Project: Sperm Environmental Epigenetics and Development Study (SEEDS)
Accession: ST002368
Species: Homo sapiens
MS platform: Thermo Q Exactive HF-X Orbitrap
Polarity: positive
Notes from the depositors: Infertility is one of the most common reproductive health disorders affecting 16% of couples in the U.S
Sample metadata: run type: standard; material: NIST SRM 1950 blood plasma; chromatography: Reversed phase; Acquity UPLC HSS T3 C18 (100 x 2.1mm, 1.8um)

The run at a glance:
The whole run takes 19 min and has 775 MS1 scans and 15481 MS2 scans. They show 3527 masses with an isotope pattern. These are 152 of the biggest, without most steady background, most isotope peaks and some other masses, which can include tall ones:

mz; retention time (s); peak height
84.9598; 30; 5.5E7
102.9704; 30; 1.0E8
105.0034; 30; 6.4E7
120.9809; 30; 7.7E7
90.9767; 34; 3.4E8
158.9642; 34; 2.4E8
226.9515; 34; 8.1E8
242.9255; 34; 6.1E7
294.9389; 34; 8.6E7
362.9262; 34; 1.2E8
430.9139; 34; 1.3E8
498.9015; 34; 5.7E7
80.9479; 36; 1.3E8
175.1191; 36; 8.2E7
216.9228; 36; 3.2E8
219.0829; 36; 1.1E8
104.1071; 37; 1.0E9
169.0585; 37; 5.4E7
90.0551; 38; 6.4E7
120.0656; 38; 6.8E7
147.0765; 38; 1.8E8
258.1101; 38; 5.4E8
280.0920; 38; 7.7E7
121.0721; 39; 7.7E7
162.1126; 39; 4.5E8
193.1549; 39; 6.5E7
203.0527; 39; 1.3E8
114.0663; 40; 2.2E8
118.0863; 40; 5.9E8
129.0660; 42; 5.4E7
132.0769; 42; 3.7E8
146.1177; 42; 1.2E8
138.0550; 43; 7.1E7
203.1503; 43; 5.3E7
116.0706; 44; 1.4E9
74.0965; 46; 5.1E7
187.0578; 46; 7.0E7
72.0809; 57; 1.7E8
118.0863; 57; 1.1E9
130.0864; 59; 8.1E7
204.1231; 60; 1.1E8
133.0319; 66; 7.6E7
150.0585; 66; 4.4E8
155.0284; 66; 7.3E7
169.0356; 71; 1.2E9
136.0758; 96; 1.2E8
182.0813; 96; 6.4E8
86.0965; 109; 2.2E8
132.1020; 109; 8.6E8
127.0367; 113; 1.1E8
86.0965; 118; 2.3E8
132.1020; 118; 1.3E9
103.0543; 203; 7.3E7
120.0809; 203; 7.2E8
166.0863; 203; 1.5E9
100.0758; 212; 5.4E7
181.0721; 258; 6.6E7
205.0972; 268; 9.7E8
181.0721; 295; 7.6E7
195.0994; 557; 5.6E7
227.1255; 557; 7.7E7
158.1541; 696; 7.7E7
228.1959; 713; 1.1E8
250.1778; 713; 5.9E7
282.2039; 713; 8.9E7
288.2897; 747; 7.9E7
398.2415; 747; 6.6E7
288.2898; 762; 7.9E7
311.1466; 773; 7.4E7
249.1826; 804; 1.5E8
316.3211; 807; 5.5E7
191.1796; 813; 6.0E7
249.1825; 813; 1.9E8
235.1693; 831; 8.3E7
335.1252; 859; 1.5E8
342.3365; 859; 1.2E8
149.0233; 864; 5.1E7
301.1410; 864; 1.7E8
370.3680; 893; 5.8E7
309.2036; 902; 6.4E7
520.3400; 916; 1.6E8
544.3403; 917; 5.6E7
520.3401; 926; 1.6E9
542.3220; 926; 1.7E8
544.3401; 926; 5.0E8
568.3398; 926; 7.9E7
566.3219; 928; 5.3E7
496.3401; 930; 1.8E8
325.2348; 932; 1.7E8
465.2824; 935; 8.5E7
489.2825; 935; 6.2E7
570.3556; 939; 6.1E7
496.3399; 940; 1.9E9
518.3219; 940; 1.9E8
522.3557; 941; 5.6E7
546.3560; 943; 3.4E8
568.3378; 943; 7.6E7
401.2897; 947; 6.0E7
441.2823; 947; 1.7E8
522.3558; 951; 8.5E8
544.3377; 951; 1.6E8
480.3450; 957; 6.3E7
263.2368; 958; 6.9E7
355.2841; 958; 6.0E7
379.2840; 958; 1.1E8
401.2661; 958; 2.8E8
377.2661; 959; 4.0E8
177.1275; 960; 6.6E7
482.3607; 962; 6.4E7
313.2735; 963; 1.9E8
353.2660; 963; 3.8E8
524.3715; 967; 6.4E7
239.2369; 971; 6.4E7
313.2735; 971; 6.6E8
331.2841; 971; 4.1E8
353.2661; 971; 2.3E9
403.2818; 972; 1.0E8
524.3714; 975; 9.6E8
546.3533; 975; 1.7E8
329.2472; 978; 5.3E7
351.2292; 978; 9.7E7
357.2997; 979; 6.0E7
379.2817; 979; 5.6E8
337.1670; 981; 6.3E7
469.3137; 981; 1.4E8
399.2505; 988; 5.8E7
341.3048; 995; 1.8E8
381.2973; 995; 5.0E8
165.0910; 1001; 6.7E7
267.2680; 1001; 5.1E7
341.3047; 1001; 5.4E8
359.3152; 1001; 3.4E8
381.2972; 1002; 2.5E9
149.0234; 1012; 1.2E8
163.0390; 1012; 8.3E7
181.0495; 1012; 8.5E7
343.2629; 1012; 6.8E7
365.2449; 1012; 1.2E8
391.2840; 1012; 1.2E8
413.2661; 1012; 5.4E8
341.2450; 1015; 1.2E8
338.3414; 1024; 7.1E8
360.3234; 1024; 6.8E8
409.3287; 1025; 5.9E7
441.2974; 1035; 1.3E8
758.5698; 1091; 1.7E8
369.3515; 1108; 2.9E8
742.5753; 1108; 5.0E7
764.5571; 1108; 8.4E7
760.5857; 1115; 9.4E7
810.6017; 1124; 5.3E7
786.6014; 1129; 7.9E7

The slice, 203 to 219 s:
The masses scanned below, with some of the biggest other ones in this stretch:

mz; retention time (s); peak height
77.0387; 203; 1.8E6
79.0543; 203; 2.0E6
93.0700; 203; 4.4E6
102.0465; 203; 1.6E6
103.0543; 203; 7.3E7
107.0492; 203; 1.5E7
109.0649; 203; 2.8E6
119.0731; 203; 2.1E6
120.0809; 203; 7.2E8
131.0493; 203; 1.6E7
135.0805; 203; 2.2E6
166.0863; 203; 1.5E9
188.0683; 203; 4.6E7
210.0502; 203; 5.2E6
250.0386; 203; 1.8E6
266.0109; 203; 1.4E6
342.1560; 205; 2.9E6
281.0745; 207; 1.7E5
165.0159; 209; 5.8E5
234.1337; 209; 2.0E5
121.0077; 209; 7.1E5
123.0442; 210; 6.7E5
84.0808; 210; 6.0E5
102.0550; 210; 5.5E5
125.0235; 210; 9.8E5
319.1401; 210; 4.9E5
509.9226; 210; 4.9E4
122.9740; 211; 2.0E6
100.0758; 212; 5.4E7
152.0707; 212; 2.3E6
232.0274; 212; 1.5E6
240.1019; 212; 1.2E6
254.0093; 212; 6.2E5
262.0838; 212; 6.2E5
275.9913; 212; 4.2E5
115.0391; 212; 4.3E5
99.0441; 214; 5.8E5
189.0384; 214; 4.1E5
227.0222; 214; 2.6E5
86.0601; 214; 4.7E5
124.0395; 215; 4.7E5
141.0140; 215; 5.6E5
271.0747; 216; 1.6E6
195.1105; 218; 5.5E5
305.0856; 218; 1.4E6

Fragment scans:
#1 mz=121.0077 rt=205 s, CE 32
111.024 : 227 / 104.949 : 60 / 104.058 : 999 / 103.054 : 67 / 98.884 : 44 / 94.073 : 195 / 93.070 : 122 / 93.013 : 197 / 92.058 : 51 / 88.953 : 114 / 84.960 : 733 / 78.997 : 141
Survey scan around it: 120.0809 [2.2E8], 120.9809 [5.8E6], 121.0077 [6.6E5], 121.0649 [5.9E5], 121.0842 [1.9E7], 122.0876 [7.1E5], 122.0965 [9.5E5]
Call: Unassigned. The spectrum may be mixed.

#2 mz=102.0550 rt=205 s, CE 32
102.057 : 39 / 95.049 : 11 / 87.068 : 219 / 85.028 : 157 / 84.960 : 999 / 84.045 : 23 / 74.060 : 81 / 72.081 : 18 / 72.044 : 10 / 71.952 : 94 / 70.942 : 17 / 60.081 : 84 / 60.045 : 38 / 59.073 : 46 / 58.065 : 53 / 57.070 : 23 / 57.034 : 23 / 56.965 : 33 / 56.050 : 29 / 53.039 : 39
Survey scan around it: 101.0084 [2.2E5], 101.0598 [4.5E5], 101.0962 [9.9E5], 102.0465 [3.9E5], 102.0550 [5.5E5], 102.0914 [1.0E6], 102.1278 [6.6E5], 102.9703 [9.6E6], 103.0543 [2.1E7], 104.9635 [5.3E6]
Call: Fragments with one fitting formula: 85.028 C4H5O2+, 74.060 C3H8NO+, 58.065 C3H8N+. Possible markers: 85.028 (the acylcarnitine marker). The spectrum may be mixed.

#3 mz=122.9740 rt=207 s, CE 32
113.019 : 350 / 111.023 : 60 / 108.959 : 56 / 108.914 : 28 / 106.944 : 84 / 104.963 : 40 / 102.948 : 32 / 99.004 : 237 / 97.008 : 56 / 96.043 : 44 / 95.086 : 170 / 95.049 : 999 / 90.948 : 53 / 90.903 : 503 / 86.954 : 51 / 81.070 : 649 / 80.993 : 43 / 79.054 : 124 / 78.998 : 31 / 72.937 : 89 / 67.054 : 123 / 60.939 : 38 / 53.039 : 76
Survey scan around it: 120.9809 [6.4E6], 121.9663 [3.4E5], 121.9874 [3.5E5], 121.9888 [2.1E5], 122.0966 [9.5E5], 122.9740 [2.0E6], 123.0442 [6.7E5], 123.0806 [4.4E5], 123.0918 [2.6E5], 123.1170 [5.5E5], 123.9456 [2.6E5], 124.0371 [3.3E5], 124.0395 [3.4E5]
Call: Not annotated. The spectrum may be mixed.

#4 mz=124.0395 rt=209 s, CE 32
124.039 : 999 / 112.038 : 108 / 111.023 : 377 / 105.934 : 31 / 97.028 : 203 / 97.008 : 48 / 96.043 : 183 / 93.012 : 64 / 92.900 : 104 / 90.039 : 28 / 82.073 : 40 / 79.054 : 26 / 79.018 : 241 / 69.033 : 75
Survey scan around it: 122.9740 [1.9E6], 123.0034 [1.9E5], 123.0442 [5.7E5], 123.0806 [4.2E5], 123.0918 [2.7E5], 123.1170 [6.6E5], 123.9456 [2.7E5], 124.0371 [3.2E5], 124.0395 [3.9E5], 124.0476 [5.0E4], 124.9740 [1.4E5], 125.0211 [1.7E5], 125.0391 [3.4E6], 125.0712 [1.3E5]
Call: Mass differences fit HCN to 97.028, CH3NO to 79.018. The ion is C6H6NO2+. This scan alone may not settle the call. The spectrum may be mixed.

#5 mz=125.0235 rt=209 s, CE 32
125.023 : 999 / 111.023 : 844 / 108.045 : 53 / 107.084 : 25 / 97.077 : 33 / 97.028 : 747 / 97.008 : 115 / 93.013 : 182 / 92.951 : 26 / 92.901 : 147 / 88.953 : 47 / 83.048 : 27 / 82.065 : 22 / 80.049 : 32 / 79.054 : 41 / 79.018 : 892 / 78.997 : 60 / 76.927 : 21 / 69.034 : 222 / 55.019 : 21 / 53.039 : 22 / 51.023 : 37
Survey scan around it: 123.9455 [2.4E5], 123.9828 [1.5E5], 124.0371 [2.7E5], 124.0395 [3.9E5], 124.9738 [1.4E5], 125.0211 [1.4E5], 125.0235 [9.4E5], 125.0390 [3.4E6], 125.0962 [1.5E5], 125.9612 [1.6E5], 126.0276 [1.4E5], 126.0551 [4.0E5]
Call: Mass differences fit CO to 97.028, CH2O2 to 79.018. Best ion formula, uncertain: C6H5O3+. The spectrum may be mixed.
Ranked candidates for C6H4O3 [M+H]+: 13% 4-oxopyran-3-carbaldehyde, O=Cc1coccc1=O | 6% O=C1C=CC(O)=CC1=O (in silico) | 81% not listed

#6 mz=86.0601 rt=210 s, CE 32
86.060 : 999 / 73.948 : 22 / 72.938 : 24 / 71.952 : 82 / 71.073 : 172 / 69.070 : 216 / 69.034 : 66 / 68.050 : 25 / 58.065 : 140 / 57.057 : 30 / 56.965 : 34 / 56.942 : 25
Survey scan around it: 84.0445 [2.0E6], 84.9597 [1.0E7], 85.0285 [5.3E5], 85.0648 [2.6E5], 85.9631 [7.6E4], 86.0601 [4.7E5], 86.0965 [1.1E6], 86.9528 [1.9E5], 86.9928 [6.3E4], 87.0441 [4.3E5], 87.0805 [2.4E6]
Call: Mass differences fit NH3 to 69.034, CO to 58.065. The ion is C4H8NO+. Possibly formed in the source. The spectrum may be mixed.

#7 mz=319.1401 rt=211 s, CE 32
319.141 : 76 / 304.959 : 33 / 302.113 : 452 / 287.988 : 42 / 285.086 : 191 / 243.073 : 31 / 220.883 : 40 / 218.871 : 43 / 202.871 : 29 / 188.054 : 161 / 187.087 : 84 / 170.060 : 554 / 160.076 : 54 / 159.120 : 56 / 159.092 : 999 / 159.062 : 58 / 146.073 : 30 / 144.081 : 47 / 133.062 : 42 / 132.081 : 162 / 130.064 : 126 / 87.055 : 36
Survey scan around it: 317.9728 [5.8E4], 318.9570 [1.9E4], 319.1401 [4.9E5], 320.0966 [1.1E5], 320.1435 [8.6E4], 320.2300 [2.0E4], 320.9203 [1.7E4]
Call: Mass differences fit NH3 to 302.113. [M+H]+ of C15H18N4O4; probably Trp-Asn, NC(=O)CC(NC(=O)C(N)Cc1c[nH]c2ccccc12)C(=O)O or a near isomer.

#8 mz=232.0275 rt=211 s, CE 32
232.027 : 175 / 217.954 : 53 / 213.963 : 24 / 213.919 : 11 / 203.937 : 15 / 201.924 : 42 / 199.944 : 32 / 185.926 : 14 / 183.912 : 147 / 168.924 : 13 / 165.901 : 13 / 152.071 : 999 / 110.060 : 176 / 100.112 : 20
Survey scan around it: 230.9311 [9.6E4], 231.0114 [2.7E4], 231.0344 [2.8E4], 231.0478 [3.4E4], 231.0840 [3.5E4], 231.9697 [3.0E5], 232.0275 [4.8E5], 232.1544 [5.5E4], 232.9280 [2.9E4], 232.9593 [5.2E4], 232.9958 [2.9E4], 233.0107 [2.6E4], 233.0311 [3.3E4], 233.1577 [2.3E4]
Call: Mass differences fit SO3 to 152.071. [M+H]+ of C8H9NO5S, probably Paracetamol sulfate, CC(=O)Nc1ccc(OS(=O)(=O)O)cc1.
Ranked candidates for C8H9NO5S [M+H]+: 75% Paracetamol sulfate, CC(=O)Nc1ccc(OS(=O)(=O)O)cc1 | 25% not listed

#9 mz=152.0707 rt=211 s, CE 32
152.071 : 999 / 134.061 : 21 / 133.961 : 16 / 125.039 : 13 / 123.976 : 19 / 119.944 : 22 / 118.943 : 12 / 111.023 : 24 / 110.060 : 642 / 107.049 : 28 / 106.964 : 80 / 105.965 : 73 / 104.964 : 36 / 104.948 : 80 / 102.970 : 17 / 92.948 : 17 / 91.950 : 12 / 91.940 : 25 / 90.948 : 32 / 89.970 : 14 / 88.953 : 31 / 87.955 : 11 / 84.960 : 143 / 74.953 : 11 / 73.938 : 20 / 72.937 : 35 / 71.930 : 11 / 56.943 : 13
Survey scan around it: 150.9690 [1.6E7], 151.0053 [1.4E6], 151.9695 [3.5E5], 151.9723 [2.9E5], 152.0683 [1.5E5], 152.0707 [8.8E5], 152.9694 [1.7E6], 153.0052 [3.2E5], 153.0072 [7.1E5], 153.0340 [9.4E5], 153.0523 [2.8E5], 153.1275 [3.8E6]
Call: Mass differences fit C2H2O to 110.060. Best ion formula, uncertain: C8H10NO2+. Possibly formed in the source. The spectrum may be mixed.

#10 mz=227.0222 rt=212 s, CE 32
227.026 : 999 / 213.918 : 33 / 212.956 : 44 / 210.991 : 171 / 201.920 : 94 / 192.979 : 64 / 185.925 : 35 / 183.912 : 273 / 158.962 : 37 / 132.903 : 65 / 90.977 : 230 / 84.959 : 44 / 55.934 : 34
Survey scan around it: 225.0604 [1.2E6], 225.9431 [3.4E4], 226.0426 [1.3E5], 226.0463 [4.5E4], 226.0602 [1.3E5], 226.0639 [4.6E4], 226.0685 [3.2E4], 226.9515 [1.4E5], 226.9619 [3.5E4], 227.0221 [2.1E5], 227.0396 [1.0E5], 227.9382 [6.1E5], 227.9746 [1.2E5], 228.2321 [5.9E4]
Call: Reads as inorganic or metal-containing ion. The spectrum may be mixed.

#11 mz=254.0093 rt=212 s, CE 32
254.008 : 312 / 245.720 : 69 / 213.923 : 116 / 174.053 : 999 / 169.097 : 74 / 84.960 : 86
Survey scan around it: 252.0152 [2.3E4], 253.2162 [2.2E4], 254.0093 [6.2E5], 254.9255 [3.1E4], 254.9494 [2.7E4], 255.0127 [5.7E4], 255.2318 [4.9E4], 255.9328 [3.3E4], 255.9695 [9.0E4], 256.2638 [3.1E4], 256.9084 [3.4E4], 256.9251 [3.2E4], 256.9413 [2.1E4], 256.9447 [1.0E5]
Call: Appears at about the same time as scan 8, and the two masses fit one molecule, C8H9NO5S, as [M+H]+ there and [M+Na]+ here. Mass differences fit SO3 to 174.053. Tentatively Paracetamol sulfate, CC(=O)Nc1ccc(OS(=O)(=O)O)cc1 or a related isomer (C8H9NO5S, [M+Na]+).
Ranked candidates for C8H9NO5S [M+Na]+: 41% Paracetamol sulfate, CC(=O)Nc1ccc(OS(=O)(=O)O)cc1 | 59% not listed

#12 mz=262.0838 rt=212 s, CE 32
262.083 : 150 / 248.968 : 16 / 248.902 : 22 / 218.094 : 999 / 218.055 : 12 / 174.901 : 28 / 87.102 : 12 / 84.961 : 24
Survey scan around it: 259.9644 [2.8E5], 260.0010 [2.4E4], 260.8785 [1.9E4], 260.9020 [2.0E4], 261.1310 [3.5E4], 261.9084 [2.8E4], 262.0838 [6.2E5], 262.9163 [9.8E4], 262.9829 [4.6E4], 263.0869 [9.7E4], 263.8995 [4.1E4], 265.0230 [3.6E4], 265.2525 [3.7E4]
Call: Mass differences fit CO2 to 218.094. Candidate ion formulas, none certain: C15H13NNaO2+, score 0.11.

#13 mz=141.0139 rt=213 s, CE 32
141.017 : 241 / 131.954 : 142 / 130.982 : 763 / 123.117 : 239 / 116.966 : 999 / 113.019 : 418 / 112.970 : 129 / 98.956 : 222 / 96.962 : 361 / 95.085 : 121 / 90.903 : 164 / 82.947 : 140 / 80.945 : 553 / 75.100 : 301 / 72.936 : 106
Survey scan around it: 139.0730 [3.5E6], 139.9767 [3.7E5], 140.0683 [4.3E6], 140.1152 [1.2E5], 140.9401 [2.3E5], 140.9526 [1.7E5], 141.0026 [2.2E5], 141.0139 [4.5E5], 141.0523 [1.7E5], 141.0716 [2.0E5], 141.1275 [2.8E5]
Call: Reads as inorganic or metal-containing ion. The spectrum may be mixed.

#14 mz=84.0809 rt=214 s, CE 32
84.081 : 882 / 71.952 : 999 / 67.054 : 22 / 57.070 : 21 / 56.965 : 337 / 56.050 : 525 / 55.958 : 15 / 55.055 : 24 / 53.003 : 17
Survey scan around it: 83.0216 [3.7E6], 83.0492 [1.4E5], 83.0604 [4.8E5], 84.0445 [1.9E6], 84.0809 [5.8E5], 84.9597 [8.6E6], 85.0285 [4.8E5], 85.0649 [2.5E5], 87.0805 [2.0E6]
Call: Mass differences fit C2H4 to 56.050. The ion is C5H10N+. The spectrum may be mixed.

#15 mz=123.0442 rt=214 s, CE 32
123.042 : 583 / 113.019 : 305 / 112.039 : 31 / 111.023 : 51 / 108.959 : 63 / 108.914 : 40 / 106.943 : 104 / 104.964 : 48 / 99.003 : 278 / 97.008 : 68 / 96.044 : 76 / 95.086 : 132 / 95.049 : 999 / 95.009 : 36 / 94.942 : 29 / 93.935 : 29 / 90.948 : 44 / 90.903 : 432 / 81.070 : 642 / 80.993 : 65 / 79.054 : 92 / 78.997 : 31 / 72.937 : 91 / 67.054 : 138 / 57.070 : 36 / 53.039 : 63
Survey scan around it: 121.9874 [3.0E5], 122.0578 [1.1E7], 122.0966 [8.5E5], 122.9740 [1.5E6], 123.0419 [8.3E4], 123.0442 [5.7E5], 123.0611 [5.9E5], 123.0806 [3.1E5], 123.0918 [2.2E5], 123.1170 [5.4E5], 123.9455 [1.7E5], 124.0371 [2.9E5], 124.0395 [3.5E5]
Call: Mass differences fit CO to 95.049. Fragments with one fitting formula: 95.049 C6H7O+, 79.054 C6H7+, 67.054 C5H7+, 53.039 C4H5+. The spectrum may be mixed.

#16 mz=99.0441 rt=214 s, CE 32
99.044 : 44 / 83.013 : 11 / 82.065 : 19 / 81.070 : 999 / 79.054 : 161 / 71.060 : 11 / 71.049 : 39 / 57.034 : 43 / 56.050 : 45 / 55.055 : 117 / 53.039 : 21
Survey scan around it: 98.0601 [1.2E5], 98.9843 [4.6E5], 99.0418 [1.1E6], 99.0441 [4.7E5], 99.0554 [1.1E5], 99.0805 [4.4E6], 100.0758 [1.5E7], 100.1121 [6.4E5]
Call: C5H7O2+; most likely C5H6O2 as [M+H]+. No structure assigned. Some main peaks are unassigned, so the spectrum may be mixed. The spectrum may be mixed.

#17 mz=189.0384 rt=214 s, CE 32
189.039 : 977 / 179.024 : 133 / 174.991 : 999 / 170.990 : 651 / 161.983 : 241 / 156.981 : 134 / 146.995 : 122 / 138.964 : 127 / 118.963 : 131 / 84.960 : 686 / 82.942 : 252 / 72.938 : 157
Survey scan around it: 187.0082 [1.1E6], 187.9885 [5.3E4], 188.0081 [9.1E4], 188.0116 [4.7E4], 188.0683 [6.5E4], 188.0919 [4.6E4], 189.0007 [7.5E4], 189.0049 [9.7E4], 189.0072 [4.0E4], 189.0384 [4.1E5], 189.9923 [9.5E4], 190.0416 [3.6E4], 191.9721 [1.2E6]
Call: The ion is C6H6N4NaO2+. This ion alone may not settle the call.

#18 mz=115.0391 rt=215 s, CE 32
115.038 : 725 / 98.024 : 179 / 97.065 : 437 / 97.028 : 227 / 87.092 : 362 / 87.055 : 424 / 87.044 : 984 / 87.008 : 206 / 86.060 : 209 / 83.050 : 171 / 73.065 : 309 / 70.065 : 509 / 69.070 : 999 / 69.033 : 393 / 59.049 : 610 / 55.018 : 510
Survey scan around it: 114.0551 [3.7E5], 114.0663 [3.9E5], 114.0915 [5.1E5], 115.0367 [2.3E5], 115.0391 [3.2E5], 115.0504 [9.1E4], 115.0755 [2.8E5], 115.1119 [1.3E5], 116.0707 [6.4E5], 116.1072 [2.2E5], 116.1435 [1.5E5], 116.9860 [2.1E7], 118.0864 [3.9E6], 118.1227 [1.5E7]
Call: Mass differences fit CO to 87.044, CH2O2 to 69.033, C2H4O2 to 55.018. Fragments with one fitting formula: 97.028 C5H5O2+, 87.044 C4H7O2+, 69.033 C4H5O+, 59.049 C3H7O+, 55.018 C3H3O+. The spectrum may be mixed.

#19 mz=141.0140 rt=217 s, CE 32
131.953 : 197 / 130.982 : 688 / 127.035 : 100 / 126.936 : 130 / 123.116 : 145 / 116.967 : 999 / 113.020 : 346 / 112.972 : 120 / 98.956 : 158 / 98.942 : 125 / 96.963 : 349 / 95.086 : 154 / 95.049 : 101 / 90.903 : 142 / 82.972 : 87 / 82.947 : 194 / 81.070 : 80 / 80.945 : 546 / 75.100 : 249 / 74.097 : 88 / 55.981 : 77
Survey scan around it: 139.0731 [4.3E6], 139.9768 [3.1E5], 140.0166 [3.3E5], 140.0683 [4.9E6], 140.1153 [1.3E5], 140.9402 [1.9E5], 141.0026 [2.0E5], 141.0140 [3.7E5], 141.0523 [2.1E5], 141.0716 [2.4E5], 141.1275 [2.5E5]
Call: Reads as inorganic or metal-containing ion. The spectrum may be mixed.

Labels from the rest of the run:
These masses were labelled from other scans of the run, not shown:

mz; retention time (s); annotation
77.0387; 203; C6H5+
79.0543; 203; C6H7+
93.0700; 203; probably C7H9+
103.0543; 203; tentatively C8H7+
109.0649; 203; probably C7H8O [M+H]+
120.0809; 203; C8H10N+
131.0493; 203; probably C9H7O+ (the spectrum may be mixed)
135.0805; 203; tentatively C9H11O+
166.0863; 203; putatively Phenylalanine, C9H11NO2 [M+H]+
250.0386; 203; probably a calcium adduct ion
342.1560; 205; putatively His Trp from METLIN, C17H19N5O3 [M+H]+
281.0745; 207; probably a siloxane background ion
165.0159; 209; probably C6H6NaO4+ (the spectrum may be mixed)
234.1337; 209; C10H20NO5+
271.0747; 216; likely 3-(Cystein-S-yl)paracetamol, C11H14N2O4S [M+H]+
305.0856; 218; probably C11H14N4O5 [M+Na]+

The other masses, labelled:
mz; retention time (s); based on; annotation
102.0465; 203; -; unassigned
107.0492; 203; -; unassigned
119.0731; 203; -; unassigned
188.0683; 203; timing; probably [M+Na]+ of the molecule that gives 166.0863 (putatively Phenylalanine)
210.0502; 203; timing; probably [M+2Na-H]+ of the molecule that gives 166.0863 (putatively Phenylalanine)
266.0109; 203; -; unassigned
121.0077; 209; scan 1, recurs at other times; unassigned (perhaps background, or a peak's tail)
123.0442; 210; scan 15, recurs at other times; unassigned (perhaps background, or a peak's tail)
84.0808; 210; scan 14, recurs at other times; probably C5H10N+ (the spectrum may be mixed) (perhaps background, or a peak's tail)
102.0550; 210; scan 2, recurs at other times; unassigned (perhaps background, or a peak's tail)
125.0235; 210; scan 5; tentatively C6H5O3+ (the spectrum may be mixed)
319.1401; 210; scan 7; likely Trp-Asn or an isomer, C15H18N4O4 [M+H]+
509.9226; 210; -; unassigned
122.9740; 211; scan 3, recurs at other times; unassigned (perhaps background, or a peak's tail)
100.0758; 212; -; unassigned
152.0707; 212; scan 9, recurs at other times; tentatively C8H10NO2+ (the spectrum may be mixed) (perhaps background, or a peak's tail)
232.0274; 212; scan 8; likely Paracetamol sulfate, C8H9NO5S [M+H]+
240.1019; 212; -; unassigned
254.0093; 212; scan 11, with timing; probably [M+Na]+ of the molecule that gives 232.0274 (likely Paracetamol sulfate)
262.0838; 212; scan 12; unassigned
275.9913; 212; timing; probably [M+2Na-H]+ of the molecule that gives 232.0274 (likely Paracetamol sulfate)
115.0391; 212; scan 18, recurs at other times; unassigned (perhaps background, or a peak's tail)
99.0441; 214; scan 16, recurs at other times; probably C5H6O2 [M+H]+ (the spectrum may be mixed) (perhaps background, or a peak's tail)
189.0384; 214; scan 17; probably C6H6N4NaO2+
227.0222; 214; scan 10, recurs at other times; probably an inorganic or metal-containing ion (perhaps background, or a peak's tail)
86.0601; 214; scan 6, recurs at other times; probably C4H8NO+ (the spectrum may be mixed) (perhaps background, or a peak's tail)
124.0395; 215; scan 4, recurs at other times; probably C6H6NO2+ (the spectrum may be mixed) (perhaps background, or a peak's tail)
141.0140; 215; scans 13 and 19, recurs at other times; probably an inorganic or metal-containing ion (perhaps background, or a peak's tail)
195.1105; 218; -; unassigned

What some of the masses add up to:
- At 203 s, 3 masses probably come from one molecule, putatively Phenylalanine (C9H11NO2): 166.0863 [M+H]+, 188.0683 [M+Na]+ and 210.0502 [M+2Na-H]+.
- At 212 s, 3 masses probably come from one molecule, likely Paracetamol sulfate (C8H9NO5S): 232.0274 [M+H]+, 254.0093 [M+Na]+ and 275.9913 [M+2Na-H]+.